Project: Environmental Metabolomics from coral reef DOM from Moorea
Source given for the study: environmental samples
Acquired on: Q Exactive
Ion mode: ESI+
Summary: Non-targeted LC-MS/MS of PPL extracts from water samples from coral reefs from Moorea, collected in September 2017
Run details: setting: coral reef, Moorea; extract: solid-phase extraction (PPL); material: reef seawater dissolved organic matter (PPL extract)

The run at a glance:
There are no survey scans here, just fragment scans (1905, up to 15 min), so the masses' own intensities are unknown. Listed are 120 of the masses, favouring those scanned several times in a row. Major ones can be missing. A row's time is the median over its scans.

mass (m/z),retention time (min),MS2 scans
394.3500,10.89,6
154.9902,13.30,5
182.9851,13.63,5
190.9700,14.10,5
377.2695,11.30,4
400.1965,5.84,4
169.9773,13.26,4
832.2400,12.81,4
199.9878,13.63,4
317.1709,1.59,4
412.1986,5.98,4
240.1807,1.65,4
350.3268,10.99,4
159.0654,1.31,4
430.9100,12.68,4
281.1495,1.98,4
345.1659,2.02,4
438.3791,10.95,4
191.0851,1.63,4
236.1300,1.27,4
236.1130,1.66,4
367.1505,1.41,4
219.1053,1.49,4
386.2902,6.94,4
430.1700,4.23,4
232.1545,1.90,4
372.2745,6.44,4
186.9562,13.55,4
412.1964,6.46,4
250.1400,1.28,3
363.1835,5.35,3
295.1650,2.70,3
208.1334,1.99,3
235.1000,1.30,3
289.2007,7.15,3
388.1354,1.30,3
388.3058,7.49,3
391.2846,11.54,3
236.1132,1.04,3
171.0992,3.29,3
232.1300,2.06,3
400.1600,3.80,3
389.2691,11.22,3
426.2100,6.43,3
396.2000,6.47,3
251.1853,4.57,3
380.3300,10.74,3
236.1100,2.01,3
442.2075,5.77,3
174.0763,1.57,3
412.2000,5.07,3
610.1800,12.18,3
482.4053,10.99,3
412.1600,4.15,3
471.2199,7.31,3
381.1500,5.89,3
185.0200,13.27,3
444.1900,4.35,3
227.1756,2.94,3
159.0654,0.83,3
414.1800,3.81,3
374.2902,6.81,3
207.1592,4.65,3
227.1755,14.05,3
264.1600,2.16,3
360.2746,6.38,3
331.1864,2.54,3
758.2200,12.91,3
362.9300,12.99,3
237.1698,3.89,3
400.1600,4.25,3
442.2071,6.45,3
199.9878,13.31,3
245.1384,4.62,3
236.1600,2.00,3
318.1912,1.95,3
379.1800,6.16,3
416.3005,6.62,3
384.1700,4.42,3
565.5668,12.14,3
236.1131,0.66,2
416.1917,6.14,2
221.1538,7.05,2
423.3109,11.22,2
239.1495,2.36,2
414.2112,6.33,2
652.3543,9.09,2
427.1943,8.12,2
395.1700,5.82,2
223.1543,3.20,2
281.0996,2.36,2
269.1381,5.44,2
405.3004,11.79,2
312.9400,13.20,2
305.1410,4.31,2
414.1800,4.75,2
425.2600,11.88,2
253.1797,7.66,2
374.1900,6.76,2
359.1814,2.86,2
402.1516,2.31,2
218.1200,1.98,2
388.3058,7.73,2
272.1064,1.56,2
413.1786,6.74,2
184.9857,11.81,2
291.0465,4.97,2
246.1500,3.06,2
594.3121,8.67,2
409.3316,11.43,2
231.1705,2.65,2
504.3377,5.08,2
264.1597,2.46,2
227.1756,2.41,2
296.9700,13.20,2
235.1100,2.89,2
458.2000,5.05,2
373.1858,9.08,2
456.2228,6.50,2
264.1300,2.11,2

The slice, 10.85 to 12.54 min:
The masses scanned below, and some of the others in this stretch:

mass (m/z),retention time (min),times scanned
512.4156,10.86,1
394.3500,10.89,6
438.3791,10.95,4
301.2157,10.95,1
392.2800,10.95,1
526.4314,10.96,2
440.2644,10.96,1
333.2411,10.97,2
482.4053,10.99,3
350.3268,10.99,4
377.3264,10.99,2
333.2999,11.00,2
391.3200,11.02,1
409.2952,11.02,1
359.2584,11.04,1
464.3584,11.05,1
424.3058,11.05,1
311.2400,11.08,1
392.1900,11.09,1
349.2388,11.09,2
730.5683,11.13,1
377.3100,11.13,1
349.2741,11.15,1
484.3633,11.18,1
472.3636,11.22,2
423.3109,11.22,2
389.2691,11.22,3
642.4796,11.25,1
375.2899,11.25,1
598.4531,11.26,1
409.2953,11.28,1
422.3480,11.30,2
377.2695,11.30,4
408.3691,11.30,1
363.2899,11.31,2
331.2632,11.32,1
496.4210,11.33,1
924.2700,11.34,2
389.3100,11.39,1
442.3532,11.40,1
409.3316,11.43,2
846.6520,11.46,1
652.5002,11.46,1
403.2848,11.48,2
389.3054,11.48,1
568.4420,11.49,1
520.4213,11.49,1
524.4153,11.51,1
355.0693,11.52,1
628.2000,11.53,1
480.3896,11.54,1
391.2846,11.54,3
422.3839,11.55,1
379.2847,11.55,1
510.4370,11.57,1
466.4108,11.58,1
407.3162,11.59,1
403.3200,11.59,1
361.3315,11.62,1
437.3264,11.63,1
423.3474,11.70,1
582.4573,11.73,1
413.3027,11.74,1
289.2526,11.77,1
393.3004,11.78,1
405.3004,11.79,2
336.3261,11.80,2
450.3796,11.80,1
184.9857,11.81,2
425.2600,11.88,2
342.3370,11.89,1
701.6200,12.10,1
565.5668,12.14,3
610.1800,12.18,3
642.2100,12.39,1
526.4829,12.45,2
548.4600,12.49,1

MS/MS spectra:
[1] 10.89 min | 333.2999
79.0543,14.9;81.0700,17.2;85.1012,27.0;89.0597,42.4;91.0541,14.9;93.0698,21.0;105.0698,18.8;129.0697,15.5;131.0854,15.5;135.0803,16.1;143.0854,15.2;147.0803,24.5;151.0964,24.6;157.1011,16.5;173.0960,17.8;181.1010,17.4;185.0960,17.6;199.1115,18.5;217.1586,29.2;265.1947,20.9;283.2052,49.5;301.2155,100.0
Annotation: Tentative composition C19H41O4+.

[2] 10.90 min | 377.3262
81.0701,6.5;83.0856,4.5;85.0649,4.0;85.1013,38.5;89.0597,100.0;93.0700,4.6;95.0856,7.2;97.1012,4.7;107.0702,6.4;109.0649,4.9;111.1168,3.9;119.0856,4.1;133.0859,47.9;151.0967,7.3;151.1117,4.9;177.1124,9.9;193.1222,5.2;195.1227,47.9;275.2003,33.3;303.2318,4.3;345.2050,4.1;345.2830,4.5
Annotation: Tentatively 2-[2-[2-(2-tridecoxyethoxy)ethoxy]ethoxy]ethanol, CCCCCCCCCCCCCOCCOCCOCCOCCO or a related isomer (C21H44O5, [M+H]+). Class: Organooxygen compounds.
Peak formulas, by exact mass:
  195.1227 C8H19O5+ (loss of C13H26)
  151.1117 C10H15O+
  151.0967 C6H15O4+
  119.0856 C9H11+
  109.0649 C7H9O+
  107.0702 C4H11O3+
  97.1012 C7H13+
  95.0856 C7H11+
  93.0700 C7H9+
  85.1013 C6H13+
  83.0856 C6H11+
  81.0701 C6H9+

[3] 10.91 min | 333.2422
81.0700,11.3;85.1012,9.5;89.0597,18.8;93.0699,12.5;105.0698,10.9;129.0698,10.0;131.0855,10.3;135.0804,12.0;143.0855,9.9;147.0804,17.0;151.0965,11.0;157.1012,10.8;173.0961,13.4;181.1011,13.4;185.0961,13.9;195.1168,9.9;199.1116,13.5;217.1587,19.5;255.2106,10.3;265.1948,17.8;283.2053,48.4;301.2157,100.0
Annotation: Ion C21H33O3+, likely [M+H]+ of C21H32O3; structure open.
Peak formulas, by exact mass:
  301.2157 C20H29O2+ (loss of CH4O)
  283.2053 C20H27O+
  265.1948 C20H25+
  255.2106 C19H27+ (loss of C2H6O3)
  217.1587 C15H21O+ (loss of C6H12O2)
  181.1011 C14H13+
  173.0961 C12H13O+ (loss of C9H20O2)
  157.1012 C12H13+ (loss of C9H20O3)
  147.0804 C10H11O+ (loss of C11H22O2)
  143.0855 C11H11+ (loss of C10H22O3)
  135.0804 C9H11O+ (loss of C12H22O2)
  131.0855 C10H11+
  129.0698 C10H9+
  105.0698 C8H9+
  93.0699 C7H9+
  85.1012 C6H13+
  81.0700 C6H9+
Structure candidates, most likely first:
  CCCCCCC=CC1=C(CC=CCCCC(=O)OC)C(=O)CC1 as [M+H]+ (in silico) 0.05
  CCCCCC=CC=C1C(=O)C=CC1CCCCCCC(=O)OC as [M+H]+ 0.04
  Prostaglandin A1 methyl ester, CCCCCC(O)C=CC1C=CC(=O)C1CCCCCCC(=O)OC as [M+H-H2O]+ 0.03
  none of these 0.88

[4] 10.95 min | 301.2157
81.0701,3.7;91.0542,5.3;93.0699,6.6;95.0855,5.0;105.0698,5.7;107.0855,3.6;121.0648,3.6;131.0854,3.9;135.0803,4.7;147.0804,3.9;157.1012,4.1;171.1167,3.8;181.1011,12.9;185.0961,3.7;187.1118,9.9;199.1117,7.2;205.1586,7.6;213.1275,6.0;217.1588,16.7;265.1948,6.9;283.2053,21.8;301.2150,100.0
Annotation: The ion is C20H29O2+.
Peak formulas, by exact mass:
  301.2150 C20H29O2+ precursor
  283.2053 C20H27O+ (loss of H2O)
  265.1948 C20H25+ (loss of 2 H2O)
  217.1588 C15H21O+ (loss of C5H8O)
  213.1275 C15H17O+ (loss of C5H12O)
  205.1586 C14H21O+ (loss of C6H8O)
  199.1117 C14H15O+ (loss of C6H14O)
  187.1118 C13H15O+ (loss of C7H14O)
  185.0961 C13H13O+ (loss of C7H16O)
  171.1167 C13H15+ (loss of C7H14O2)
  157.1012 C12H13+ (loss of C8H16O2)
  147.0804 C10H11O+ (loss of C10H18O)
  135.0803 C9H11O+ (loss of C11H18O)
  131.0854 C10H11+ (loss of C10H18O2)
  121.0648 C8H9O+ (loss of C12H20O)
  107.0855 C8H11+ (loss of C12H18O2)
  105.0698 C8H9+ (loss of C12H20O2)
  95.0855 C7H11+
  93.0699 C7H9+
  91.0542 C7H7+
  81.0701 C6H9+

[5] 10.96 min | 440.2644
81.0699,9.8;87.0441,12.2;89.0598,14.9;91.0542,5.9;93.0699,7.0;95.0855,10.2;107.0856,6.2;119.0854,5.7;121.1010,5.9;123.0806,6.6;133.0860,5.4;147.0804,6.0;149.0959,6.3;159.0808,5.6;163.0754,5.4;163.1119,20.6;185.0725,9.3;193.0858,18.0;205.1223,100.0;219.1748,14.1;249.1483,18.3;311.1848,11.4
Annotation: Tentative composition C23H38NO7+.
Peak formulas, by exact mass:
  311.1848 C17H27O5+ (loss of C6H11NO2)
  249.1483 C15H21O3+ (loss of C8H17NO4)
  219.1748 C15H23O+
  205.1223 C13H17O2+
  193.0858 C11H13O3+
  163.1119 C11H15O+
  163.0754 C10H11O2+
  159.0808 C11H11O+
  149.0959 C10H13O+
  147.0804 C10H11O+
  133.0860 C6H13O3+
  123.0806 C8H11O+
  121.1010 C9H13+
  119.0854 C9H11+
  107.0856 C8H11+
  95.0855 C7H11+
  93.0699 C7H9+
  91.0542 C7H7+
  89.0598 C4H9O2+
  87.0441 C4H7O2+
  81.0699 C6H9+

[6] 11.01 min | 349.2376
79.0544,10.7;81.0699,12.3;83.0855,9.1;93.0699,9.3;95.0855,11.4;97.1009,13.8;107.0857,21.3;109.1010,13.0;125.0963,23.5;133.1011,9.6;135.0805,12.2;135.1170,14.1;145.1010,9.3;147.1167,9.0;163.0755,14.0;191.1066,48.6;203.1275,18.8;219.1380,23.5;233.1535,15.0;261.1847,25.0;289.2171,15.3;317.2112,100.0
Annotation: Ion C21H33O4+, likely [M+H]+ of C21H32O4; structure open.
Peak formulas, by exact mass:
  317.2112 C20H29O3+ (loss of CH4O)
  289.2171 C19H29O2+ (loss of C2H4O2)
  261.1847 C17H25O2+ (loss of C4H8O2)
  233.1535 C15H21O2+ (loss of C6H12O2)
  219.1380 C14H19O2+ (loss of C7H14O2)
  203.1275 C10H19O4+ (loss of C11H14)
  191.1066 C12H15O2+ (loss of C9H18O2)
  163.0755 C10H11O2+ (loss of C11H22O2)
  147.1167 C11H15+
  145.1010 C11H13+
  135.1170 C10H15+
  135.0805 C9H11O+
  133.1011 C10H13+
  125.0963 C8H13O+
  109.1010 C8H13+
  107.0857 C8H11+
  97.1009 C7H13+
  95.0855 C7H11+
  93.0699 C7H9+
  83.0855 C6H11+
  81.0699 C6H9+
  79.0544 C6H7+

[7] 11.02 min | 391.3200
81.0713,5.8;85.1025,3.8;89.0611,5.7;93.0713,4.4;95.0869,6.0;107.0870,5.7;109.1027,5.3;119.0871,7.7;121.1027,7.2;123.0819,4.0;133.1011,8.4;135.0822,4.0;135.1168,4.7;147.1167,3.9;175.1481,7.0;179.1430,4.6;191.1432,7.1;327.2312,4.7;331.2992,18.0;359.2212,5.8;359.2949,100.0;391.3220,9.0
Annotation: The ion is C25H43O3+.
Peak formulas, by exact mass:
  391.3220 C25H43O3+ precursor
  359.2949 C24H39O2+ (loss of CH4O)
  331.2992 C23H39O+ (loss of C2H4O2)
  191.1432 C13H19O+
  179.1430 C12H19O+
  175.1481 C13H19+
  135.1168 C10H15+
  133.1011 C10H13+

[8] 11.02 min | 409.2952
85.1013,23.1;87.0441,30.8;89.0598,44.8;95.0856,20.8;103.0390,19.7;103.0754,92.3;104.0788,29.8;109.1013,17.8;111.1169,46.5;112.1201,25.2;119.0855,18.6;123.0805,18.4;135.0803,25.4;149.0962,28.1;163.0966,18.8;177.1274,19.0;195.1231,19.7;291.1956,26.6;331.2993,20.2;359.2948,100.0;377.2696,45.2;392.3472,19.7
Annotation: Ion C24H41O5+, likely [M+H]+ of C24H40O5; structure open.
Peak formulas, by exact mass:
  377.2696 C23H37O4+ (loss of CH4O)
  331.2993 C23H39O+ (loss of CH2O4)
  291.1956 C18H27O3+ (loss of C6H14O2)
  195.1231 C8H19O5+
  177.1274 C12H17O+
  163.0966 C7H15O4+
  149.0962 C10H13O+
  135.0803 C9H11O+
  123.0805 C8H11O+
  119.0855 C9H11+
  111.1169 C8H15+
  109.1013 C8H13+
  103.0754 C5H11O2+
  103.0390 C4H7O3+
  95.0856 C7H11+
  87.0441 C4H7O2+
  85.1013 C6H13+

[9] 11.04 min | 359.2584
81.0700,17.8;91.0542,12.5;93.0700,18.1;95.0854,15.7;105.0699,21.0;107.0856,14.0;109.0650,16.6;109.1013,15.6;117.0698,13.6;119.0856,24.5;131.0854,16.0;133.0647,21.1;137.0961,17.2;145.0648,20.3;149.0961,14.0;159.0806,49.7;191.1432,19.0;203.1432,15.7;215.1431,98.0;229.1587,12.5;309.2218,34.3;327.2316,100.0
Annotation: The ion is C23H35O3+.
Peak formulas, by exact mass:
  327.2316 C22H31O2+ (loss of CH4O)
  309.2218 C22H29O+
  229.1587 C16H21O+ (loss of C7H14O2)
  215.1431 C15H19O+ (loss of C8H16O2)
  203.1432 C14H19O+ (loss of C9H16O2)
  191.1432 C13H19O+ (loss of C10H16O2)
  159.0806 C11H11O+
  149.0961 C10H13O+
  145.0648 C10H9O+
  137.0961 C9H13O+
  133.0647 C9H9O+
  131.0854 C10H11+
  119.0856 C9H11+
  117.0698 C9H9+
  109.1013 C8H13+
  109.0650 C7H9O+
  107.0856 C8H11+
  105.0699 C8H9+
  95.0854 C7H11+
  93.0700 C7H9+
  91.0542 C7H7+
  81.0700 C6H9+

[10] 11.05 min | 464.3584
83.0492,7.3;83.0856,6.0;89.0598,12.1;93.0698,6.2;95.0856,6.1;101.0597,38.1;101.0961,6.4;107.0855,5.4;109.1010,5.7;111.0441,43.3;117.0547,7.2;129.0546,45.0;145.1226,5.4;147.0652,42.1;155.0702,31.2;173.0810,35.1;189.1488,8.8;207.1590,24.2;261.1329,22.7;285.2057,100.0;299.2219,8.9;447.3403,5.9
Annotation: Ion C24H50NO7+, likely [M+NH4]+ of C24H46O7; structure open.
Peak formulas, by exact mass:
  207.1590 C10H23O4+
  189.1488 C10H21O3+
  173.0810 C8H13O4+
  155.0702 C8H11O3+
  147.0652 C6H11O4+
  145.1226 C8H17O2+
  129.0546 C6H9O3+
  117.0547 C5H9O3+
  111.0441 C6H7O2+
  109.1010 C8H13+
  107.0855 C8H11+
  101.0961 C6H13O+
  101.0597 C5H9O2+
  95.0856 C7H11+
  93.0698 C7H9+
  83.0856 C6H11+
  83.0492 C5H7O+

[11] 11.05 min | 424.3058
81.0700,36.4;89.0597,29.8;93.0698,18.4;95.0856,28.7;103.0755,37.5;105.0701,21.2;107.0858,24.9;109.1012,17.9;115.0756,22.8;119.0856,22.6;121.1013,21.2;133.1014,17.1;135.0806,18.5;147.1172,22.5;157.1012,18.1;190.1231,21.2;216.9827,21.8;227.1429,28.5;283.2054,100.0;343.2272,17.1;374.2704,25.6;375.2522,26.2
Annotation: Tentative composition C24H42NO5+.
Peak formulas, by exact mass:
  375.2522 C23H35O4+
  343.2272 C22H31O3+
  227.1429 C16H19O+
  190.1231 C12H16NO+
  157.1012 C12H13+
  147.1172 C11H15+
  135.0806 C9H11O+
  133.1014 C10H13+
  121.1013 C9H13+
  119.0856 C9H11+
  115.0756 C6H11O2+
  109.1012 C8H13+
  107.0858 C8H11+
  105.0701 C8H9+
  103.0755 C5H11O2+
  95.0856 C7H11+
  93.0698 C7H9+
  81.0700 C6H9+

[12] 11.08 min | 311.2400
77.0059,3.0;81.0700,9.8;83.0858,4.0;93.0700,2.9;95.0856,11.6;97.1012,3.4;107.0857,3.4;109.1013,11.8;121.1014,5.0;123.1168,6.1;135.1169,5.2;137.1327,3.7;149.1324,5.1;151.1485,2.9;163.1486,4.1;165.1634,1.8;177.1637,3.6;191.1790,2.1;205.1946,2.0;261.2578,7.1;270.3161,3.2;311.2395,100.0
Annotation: Small ions: 165.1634 C12H21+, 163.1486 C12H19+, 151.1485 C11H19+, 149.1324 C11H17+, 137.1327 C10H17+, 135.1169 C10H15+, 123.1168 C9H15+, 121.1014 C9H13+, 109.1013 C8H13+, 107.0857 C8H11+, 97.1012 C7H13+, 95.0856 C7H11+, 93.0700 C7H9+, 83.0858 C6H11+, 81.0700 C6H9+. Ranked ion formulas (unconfirmed): C19H35OS+ 0.20. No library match.

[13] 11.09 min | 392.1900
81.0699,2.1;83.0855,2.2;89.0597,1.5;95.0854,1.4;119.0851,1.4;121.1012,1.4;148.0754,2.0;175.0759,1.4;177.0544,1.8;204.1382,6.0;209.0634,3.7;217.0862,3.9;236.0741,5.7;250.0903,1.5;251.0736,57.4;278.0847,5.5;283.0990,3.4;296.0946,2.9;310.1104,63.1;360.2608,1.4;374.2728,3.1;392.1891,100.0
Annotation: Ranked ion formulas (unconfirmed): C21H30NO4S+ 0.21. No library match.

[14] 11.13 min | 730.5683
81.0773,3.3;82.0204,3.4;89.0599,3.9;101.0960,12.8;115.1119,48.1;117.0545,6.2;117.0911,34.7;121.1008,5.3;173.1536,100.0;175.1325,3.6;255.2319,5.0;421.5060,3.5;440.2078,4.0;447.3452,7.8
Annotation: Ion C37H80NO12+, likely [M+NH4]+ of C37H76O12; structure open. Class: Organooxygen compounds.
Peak formulas, by exact mass:
  255.2319 C16H31O2+
  173.1536 C10H21O2+
  121.1008 C9H13+
  117.0911 C6H13O2+
  117.0545 C5H9O3+
  115.1119 C7H15O+
  101.0960 C6H13O+
Structure candidates for C37H76O12 [M+NH4]+, most likely first:
  CCCCOCC(C)OCC(C)OCC(C)OCC(C)OCC(C)OCC(C)OCC(C)OCC(C)OCC(C)OCC(C)OCC(C)O 0.38
  CCCCOC(C)COC(C)COC(C)COC(C)COC(C)COC(C)COC(C)COC(C)COC(C)COC(C)COC(C)CO 0.13
  CCCCOCCCOCCCOCCCOCCCOCCCOCCCOCCCOCCCOCCCOCCCOCCCO 0.03
  none of these 0.46

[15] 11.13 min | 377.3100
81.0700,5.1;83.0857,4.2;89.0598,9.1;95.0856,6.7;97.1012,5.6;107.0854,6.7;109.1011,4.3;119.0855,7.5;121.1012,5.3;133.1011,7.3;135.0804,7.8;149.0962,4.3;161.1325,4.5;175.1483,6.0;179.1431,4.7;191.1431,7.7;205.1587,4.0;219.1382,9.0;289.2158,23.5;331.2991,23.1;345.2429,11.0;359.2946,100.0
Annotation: Small ions: 135.0804 C9H11O+, 133.1011 C10H13+, 121.1012 C9H13+, 119.0855 C9H11+, 107.0854 C8H11+, 97.1012 C7H13+, 95.0856 C7H11+, 89.0598 C4H9O2+, 81.0700 C6H9+. No formula scored well. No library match.

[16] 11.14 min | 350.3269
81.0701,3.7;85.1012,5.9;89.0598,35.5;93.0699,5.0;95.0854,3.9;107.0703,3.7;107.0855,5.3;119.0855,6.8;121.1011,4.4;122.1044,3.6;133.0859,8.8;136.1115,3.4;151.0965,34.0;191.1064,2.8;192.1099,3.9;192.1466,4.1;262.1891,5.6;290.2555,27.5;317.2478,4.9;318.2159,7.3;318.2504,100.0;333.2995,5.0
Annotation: The ion is C19H44NO4+. Much of the strong signal is not assigned to this ion.

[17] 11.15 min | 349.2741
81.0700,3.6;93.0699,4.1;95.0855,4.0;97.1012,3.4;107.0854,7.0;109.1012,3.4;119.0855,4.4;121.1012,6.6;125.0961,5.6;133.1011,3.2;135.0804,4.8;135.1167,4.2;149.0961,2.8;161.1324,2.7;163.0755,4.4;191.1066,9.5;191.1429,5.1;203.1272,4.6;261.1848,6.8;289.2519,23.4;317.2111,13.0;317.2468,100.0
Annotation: The ion is C22H37O3+.
Peak formulas, by exact mass:
  317.2468 C21H33O2+ (loss of CH4O)
  289.2519 C20H33O+ (loss of C2H4O2)
  261.1848 C17H25O2+ (loss of C5H12O)
  191.1429 C13H19O+ (loss of C9H18O2)
  191.1066 C12H15O2+ (loss of C10H22O)
  163.0755 C10H11O2+ (loss of C12H26O)
  135.1167 C10H15+
  135.0804 C9H11O+
  125.0961 C8H13O+
  121.1012 C9H13+
  119.0855 C9H11+
  107.0854 C8H11+
  95.0855 C7H11+
  93.0699 C7H9+

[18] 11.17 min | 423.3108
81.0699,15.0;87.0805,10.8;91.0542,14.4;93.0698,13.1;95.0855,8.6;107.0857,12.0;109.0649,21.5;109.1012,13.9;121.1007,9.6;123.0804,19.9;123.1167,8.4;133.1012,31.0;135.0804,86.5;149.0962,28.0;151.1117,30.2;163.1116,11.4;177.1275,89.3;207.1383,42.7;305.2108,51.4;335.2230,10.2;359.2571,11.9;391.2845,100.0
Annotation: The ion is C25H43O5+.
Peak formulas, by exact mass:
  391.2845 C24H39O4+ (loss of CH4O)
  359.2571 C23H35O3+
  305.2108 C19H29O3+ (loss of C6H14O2)
  207.1383 C13H19O2+
  177.1275 C12H17O+
  163.1116 C11H15O+
  151.1117 C10H15O+
  149.0962 C10H13O+
  135.0804 C9H11O+
  133.1012 C10H13+
  123.1167 C9H15+
  123.0804 C8H11O+
  121.1007 C9H13+
  109.1012 C8H13+
  109.0649 C7H9O+
  107.0857 C8H11+
  95.0855 C7H11+
  93.0698 C7H9+
  91.0542 C7H7+
  87.0805 C5H11O+
  81.0699 C6H9+

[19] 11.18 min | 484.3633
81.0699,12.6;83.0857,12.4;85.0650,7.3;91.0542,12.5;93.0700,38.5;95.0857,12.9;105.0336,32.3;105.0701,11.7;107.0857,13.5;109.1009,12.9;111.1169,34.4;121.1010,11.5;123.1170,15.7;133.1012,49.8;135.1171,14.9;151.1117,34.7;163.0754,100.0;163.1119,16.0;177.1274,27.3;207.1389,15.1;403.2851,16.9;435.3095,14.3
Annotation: Ion C27H50NO6+, likely [M+NH4]+ of C27H46O6; structure open.
Peak formulas, by exact mass:
  435.3095 C26H43O5+
  403.2851 C25H39O4+
  207.1389 C13H19O2+
  177.1274 C12H17O+
  163.1119 C11H15O+
  163.0754 C10H11O2+
  151.1117 C10H15O+
  135.1171 C10H15+
  133.1012 C10H13+
  123.1170 C9H15+
  121.1010 C9H13+
  111.1169 C8H15+
  109.1009 C8H13+
  107.0857 C8H11+
  105.0701 C8H9+
  105.0336 C7H5O+
  95.0857 C7H11+
  93.0700 C7H9+
  91.0542 C7H7+
  85.0650 C5H9O+
  83.0857 C6H11+
  81.0699 C6H9+

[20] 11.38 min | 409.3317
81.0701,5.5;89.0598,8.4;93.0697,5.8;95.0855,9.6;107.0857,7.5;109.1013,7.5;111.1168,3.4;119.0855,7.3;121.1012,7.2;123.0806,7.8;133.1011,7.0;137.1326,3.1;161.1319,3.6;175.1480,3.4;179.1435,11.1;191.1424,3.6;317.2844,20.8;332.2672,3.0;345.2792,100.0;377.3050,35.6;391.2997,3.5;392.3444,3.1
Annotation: Ion C25H45O4+, likely [M+H]+ of C25H44O4; structure open.
Peak formulas, by exact mass:
  377.3050 C24H41O3+ (loss of CH4O)
  345.2792 C23H37O2+
  317.2844 C22H37O+ (loss of C3H8O3)
  179.1435 C12H19O+
  133.1011 C10H13+
  123.0806 C8H11O+
  121.1012 C9H13+
  119.0855 C9H11+
  109.1013 C8H13+
  107.0857 C8H11+
  95.0855 C7H11+
  93.0697 C7H9+
  81.0701 C6H9+

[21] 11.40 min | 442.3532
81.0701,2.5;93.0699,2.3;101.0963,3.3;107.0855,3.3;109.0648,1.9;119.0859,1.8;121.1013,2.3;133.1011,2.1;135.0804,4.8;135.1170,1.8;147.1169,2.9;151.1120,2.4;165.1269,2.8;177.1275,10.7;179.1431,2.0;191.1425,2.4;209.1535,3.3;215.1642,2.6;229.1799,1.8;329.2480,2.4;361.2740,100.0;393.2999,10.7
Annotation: The ion is C25H48NO5+.
Peak formulas, by exact mass:
  393.2999 C24H41O4+
  361.2740 C23H37O3+
  177.1275 C12H17O+
  135.0804 C9H11O+

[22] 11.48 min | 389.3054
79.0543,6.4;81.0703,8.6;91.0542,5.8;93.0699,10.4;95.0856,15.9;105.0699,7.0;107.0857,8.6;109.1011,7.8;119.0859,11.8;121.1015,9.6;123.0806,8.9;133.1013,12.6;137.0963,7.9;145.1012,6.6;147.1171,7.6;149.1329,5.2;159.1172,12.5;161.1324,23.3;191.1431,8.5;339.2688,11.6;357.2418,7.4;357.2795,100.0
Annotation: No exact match. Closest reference: Deoxycholic acid, CC(CCC(=O)O)C1CCC2C3CCC4CC(O)CCC4(C)C3CC(O)C12C ([M+H-H2O]+ 375.2894), shifted by +14.0157 (+CH2). (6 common, 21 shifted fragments) Ion formula C25H41O3+. The link is tentative.
Peak formulas, by exact mass:
  357.2795 C24H37O2+ (loss of CH4O)
  339.2688 C24H35O+
  161.1324 C12H17+
  159.1172 C12H15+
  149.1329 C11H17+
  147.1171 C11H15+
  145.1012 C11H13+
  133.1013 C10H13+
  121.1015 C9H13+
  119.0859 C9H11+
  109.1011 C8H13+
  107.0857 C8H11+
  105.0699 C8H9+
  95.0856 C7H11+
  93.0699 C7H9+
  91.0542 C7H7+
  81.0703 C6H9+
  79.0543 C6H7+

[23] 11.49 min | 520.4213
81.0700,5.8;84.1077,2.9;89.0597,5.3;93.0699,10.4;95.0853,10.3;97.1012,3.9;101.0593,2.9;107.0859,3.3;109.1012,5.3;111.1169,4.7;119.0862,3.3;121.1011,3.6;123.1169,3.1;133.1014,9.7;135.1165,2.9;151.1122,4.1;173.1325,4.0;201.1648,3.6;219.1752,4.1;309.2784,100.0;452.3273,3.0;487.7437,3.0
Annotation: Tentative composition C28H58NO7+. This ion alone may not settle the call. Much of the strong signal is not assigned to this ion.

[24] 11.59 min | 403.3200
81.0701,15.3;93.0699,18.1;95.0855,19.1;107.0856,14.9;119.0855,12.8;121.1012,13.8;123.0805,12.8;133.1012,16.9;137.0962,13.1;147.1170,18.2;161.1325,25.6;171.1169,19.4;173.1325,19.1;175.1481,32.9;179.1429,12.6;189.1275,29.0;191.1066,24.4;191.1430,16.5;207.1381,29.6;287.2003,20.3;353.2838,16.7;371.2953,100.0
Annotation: Ranked ion formulas (unconfirmed): C26H43O3+ 0.76. Under C26H43O3+: fragment formulas: 371.2953 C25H39O2+, 353.2838 C25H37O+, 287.2003 C19H27O2+, 207.1381 C13H19O2+, 191.1430 C13H19O+, 191.1066 C12H15O2+, 189.1275 C13H17O+, 179.1429 C12H19O+, 175.1481 C13H19+, 173.1325 C13H17+, 171.1169 C13H15+, 161.1325 C12H17+, 147.1170 C11H15+, 137.0962 C9H13O+, 133.1012 C10H13+, 123.0805 C8H11O+, 121.1012 C9H13+, 119.0855 C9H11+, 107.0856 C8H11+, 95.0855 C7H11+, 93.0699 C7H9+, 81.0701 C6H9+. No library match. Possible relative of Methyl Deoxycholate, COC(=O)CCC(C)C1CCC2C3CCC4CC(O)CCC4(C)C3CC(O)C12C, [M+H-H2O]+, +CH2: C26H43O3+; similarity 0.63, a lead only.

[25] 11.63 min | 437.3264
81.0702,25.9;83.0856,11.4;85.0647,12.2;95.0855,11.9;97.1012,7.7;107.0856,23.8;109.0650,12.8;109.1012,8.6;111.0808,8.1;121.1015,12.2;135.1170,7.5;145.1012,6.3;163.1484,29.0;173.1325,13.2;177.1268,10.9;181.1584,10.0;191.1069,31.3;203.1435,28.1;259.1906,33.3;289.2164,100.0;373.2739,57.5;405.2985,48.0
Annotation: Ion C26H45O5+, likely [M+H]+ of C26H44O5; structure open.
Peak formulas, by exact mass:
  373.2739 C24H37O3+
  289.2164 C19H29O2+ (loss of C7H16O3)
  259.1906 C14H27O4+ (loss of C12H18O)
  203.1435 C14H19O+
  191.1069 C12H15O2+
  181.1584 C12H21O+
  177.1268 C12H17O+
  173.1325 C13H17+
  163.1484 C12H19+
  145.1012 C11H13+
  135.1170 C10H15+
  121.1015 C9H13+
  111.0808 C7H11O+
  109.1012 C8H13+
  109.0650 C7H9O+
  107.0856 C8H11+
  97.1012 C7H13+
  95.0855 C7H11+
  85.0647 C5H9O+
  83.0856 C6H11+
  81.0702 C6H9+

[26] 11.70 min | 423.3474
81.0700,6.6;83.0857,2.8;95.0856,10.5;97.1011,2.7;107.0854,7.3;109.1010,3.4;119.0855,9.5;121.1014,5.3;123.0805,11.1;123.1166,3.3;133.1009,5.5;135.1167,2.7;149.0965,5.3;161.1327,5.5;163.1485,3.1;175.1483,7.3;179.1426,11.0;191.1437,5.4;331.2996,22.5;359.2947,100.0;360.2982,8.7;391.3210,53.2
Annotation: The ion is C26H47O4+.
Peak formulas, by exact mass:
  391.3210 C25H43O3+ (loss of CH4O)
  359.2947 C24H39O2+
  331.2996 C23H39O+ (loss of C3H8O3)
  191.1437 C13H19O+
  179.1426 C12H19O+
  175.1483 C13H19+
  161.1327 C12H17+
  149.0965 C10H13O+
  133.1009 C10H13+
  123.0805 C8H11O+
  121.1014 C9H13+
  119.0855 C9H11+
  107.0854 C8H11+
  95.0856 C7H11+
  81.0700 C6H9+

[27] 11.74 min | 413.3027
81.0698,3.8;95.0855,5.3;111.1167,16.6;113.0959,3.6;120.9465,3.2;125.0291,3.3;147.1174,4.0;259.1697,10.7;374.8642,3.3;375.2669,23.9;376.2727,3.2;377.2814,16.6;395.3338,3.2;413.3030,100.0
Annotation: The ion is C25H42NaO3+. This ion alone may not settle the call.
Peak formulas, by exact mass:
  413.3030 C25H42NaO3+ precursor
  259.1697 C17H23O2+
  147.1174 C11H15+
  113.0959 C7H13O+
  111.1167 C8H15+
  95.0855 C7H11+
  81.0698 C6H9+

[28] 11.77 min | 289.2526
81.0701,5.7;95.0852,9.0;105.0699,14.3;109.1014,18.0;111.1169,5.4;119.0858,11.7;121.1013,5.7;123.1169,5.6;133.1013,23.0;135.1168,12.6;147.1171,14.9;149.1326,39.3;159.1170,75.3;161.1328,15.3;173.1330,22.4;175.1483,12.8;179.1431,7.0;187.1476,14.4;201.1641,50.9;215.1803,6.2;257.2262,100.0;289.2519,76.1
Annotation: The ion is C20H33O+.
Peak formulas, by exact mass:
  289.2519 C20H33O+ precursor
  257.2262 C19H29+ (loss of CH4O)
  215.1803 C16H23+ (loss of C4H10O)
  201.1641 C15H21+ (loss of C5H12O)
  187.1476 C14H19+ (loss of C6H14O)
  179.1431 C12H19O+ (loss of C8H14)
  175.1483 C13H19+ (loss of C7H14O)
  173.1330 C13H17+ (loss of C7H16O)
  161.1328 C12H17+ (loss of C8H16O)
  159.1170 C12H15+ (loss of C8H18O)
  149.1326 C11H17+ (loss of C9H16O)
  147.1171 C11H15+ (loss of C9H18O)
  135.1168 C10H15+ (loss of C10H18O)
  133.1013 C10H13+ (loss of C10H20O)
  123.1169 C9H15+ (loss of C11H18O)
  121.1013 C9H13+ (loss of C11H20O)
  119.0858 C9H11+ (loss of C11H22O)
  111.1169 C8H15+ (loss of C12H18O)
  109.1014 C8H13+ (loss of C12H20O)
  105.0699 C8H9+ (loss of C12H24O)
  95.0852 C7H11+ (loss of C13H22O)
  81.0701 C6H9+

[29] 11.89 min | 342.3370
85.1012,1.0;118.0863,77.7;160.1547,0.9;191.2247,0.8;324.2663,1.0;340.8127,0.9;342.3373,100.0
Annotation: The ion is C21H44NO2+.
Peak formulas, by exact mass:
  342.3373 C21H44NO2+ precursor
  118.0863 C5H12NO2+
Structure candidates for C21H44NO2 [M]+, most likely first:
  (2-hexadecoxy-2-oxoethyl)-trimethylazanium, CCCCCCCCCCCCCCCCOC(=O)C[N+](C)(C)C 0.18
  none of these 0.82

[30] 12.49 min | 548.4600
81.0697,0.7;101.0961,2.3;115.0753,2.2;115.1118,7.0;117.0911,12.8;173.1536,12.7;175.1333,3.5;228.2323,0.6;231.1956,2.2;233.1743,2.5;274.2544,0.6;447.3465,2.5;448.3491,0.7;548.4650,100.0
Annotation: Small ions: 173.1536 C10H21O2+, 117.0911 C6H13O2+, 115.1118 C7H15O+, 115.0753 C6H11O2+, 101.0961 C6H13O+, 81.0697 C6H9+. No formula scored well. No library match.

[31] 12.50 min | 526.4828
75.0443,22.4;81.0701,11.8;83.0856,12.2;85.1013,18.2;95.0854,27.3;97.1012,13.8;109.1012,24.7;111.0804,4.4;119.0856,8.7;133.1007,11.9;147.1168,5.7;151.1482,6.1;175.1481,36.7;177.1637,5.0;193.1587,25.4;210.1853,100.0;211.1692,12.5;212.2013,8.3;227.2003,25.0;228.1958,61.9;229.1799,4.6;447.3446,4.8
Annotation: Tentative composition C32H64NO4+.
Peak formulas, by exact mass:
  229.1799 C13H25O3+
  228.1958 C13H26NO2+
  227.2003 C14H27O2+
  212.2013 C13H26NO+
  211.1692 C13H23O2+
  210.1853 C13H24NO+
  193.1587 C13H21O+
  177.1637 C13H21+
  175.1481 C13H19+
  151.1482 C11H19+
  147.1168 C11H15+
  133.1007 C10H13+
  119.0856 C9H11+
  111.0804 C7H11O+
  109.1012 C8H13+
  97.1012 C7H13+
  95.0854 C7H11+
  85.1013 C6H13+
  83.0856 C6H11+
  81.0701 C6H9+
  75.0443 C3H7O2+

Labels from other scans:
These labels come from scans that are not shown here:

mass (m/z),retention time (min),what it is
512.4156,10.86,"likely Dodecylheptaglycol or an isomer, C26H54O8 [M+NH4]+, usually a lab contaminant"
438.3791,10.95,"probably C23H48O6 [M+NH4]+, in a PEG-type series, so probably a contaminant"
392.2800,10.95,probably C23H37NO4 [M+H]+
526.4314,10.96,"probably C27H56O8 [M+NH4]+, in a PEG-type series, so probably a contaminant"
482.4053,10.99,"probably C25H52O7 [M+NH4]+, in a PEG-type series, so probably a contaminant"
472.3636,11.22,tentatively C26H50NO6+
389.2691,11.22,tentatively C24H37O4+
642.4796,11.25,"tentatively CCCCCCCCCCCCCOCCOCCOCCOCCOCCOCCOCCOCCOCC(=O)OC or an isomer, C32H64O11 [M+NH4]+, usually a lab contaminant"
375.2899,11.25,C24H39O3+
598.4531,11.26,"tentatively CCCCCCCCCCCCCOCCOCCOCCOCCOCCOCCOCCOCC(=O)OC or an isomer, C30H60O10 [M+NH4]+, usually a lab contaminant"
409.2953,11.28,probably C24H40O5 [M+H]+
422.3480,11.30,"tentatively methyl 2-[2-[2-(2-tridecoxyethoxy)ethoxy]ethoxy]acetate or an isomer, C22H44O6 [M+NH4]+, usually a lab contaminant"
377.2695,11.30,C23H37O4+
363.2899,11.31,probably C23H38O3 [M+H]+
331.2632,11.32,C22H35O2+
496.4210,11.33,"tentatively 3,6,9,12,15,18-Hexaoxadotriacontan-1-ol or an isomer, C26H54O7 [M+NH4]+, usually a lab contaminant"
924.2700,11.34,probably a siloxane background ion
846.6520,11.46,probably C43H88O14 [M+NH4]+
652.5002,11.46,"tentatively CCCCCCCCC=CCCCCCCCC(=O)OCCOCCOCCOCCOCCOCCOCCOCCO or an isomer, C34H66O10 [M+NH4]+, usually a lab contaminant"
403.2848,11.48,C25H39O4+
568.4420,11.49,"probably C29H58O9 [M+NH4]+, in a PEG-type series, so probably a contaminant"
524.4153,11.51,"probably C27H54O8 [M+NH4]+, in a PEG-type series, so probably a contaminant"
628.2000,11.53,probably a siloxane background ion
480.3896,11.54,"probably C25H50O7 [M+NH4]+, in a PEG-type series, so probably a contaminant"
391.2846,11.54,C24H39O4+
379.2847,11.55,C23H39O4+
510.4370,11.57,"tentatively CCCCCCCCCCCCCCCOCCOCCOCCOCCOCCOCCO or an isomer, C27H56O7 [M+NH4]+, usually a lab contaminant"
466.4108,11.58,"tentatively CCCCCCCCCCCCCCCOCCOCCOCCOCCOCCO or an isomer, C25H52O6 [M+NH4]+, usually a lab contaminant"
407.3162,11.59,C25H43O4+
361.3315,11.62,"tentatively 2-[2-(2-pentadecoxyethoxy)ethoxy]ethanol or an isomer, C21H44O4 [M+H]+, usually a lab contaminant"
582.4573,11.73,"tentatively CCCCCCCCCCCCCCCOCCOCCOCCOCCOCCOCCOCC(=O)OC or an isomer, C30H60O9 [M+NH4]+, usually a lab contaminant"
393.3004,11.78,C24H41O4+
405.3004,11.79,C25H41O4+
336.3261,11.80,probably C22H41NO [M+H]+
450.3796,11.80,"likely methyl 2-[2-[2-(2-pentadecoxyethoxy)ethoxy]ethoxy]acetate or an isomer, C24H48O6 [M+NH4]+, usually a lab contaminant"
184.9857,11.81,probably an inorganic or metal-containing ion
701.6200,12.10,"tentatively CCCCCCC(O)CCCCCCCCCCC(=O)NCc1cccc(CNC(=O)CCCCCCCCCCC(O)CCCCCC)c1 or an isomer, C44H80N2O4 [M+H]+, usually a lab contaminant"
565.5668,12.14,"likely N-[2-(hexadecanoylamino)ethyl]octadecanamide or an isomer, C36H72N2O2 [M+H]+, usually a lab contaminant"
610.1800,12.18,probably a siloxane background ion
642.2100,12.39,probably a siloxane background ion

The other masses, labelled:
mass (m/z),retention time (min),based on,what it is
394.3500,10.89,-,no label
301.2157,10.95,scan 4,C20H29O2+
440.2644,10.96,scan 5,tentatively C23H38NO7+
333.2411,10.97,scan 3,probably C21H32O3 [M+H]+
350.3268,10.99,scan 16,probably C19H44NO4+ (the spectrum may be mixed)
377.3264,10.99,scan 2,"tentatively 2-[2-[2-(2-tridecoxyethoxy)ethoxy]ethoxy]ethanol or an isomer, C21H44O5 [M+H]+, usually a lab contaminant"
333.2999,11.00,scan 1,tentatively C19H41O4+
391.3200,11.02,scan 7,C25H43O3+
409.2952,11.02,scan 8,probably C24H40O5 [M+H]+
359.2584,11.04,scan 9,C23H35O3+
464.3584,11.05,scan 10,probably C24H46O7 [M+NH4]+
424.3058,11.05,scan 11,tentatively C24H42NO5+
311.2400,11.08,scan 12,no label
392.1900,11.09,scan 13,no label
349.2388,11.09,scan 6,probably C21H32O4 [M+H]+
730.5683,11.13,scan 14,probably C37H76O12 [M+NH4]+
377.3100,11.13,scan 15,no label
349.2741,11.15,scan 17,C22H37O3+
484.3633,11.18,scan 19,probably C27H46O6 [M+NH4]+
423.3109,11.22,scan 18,C25H43O5+
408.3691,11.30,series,"probably an ethoxylated polymer, in a series with steps of C2H4O"
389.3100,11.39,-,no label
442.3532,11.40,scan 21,C25H48NO5+
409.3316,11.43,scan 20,probably C25H44O4 [M+H]+
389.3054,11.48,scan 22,C25H41O3+
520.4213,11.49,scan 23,tentatively C28H58NO7+ (the spectrum may be mixed)
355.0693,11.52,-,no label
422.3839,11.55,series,"probably an ethoxylated polymer, in a series with steps of C2H4O"
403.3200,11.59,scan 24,no label
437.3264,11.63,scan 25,probably C26H44O5 [M+H]+
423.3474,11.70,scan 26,C26H47O4+
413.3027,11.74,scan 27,probably C25H42NaO3+
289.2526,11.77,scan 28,C20H33O+
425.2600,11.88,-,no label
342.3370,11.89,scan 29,C21H44NO2+
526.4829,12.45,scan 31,tentatively C32H64NO4+
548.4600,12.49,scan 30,no label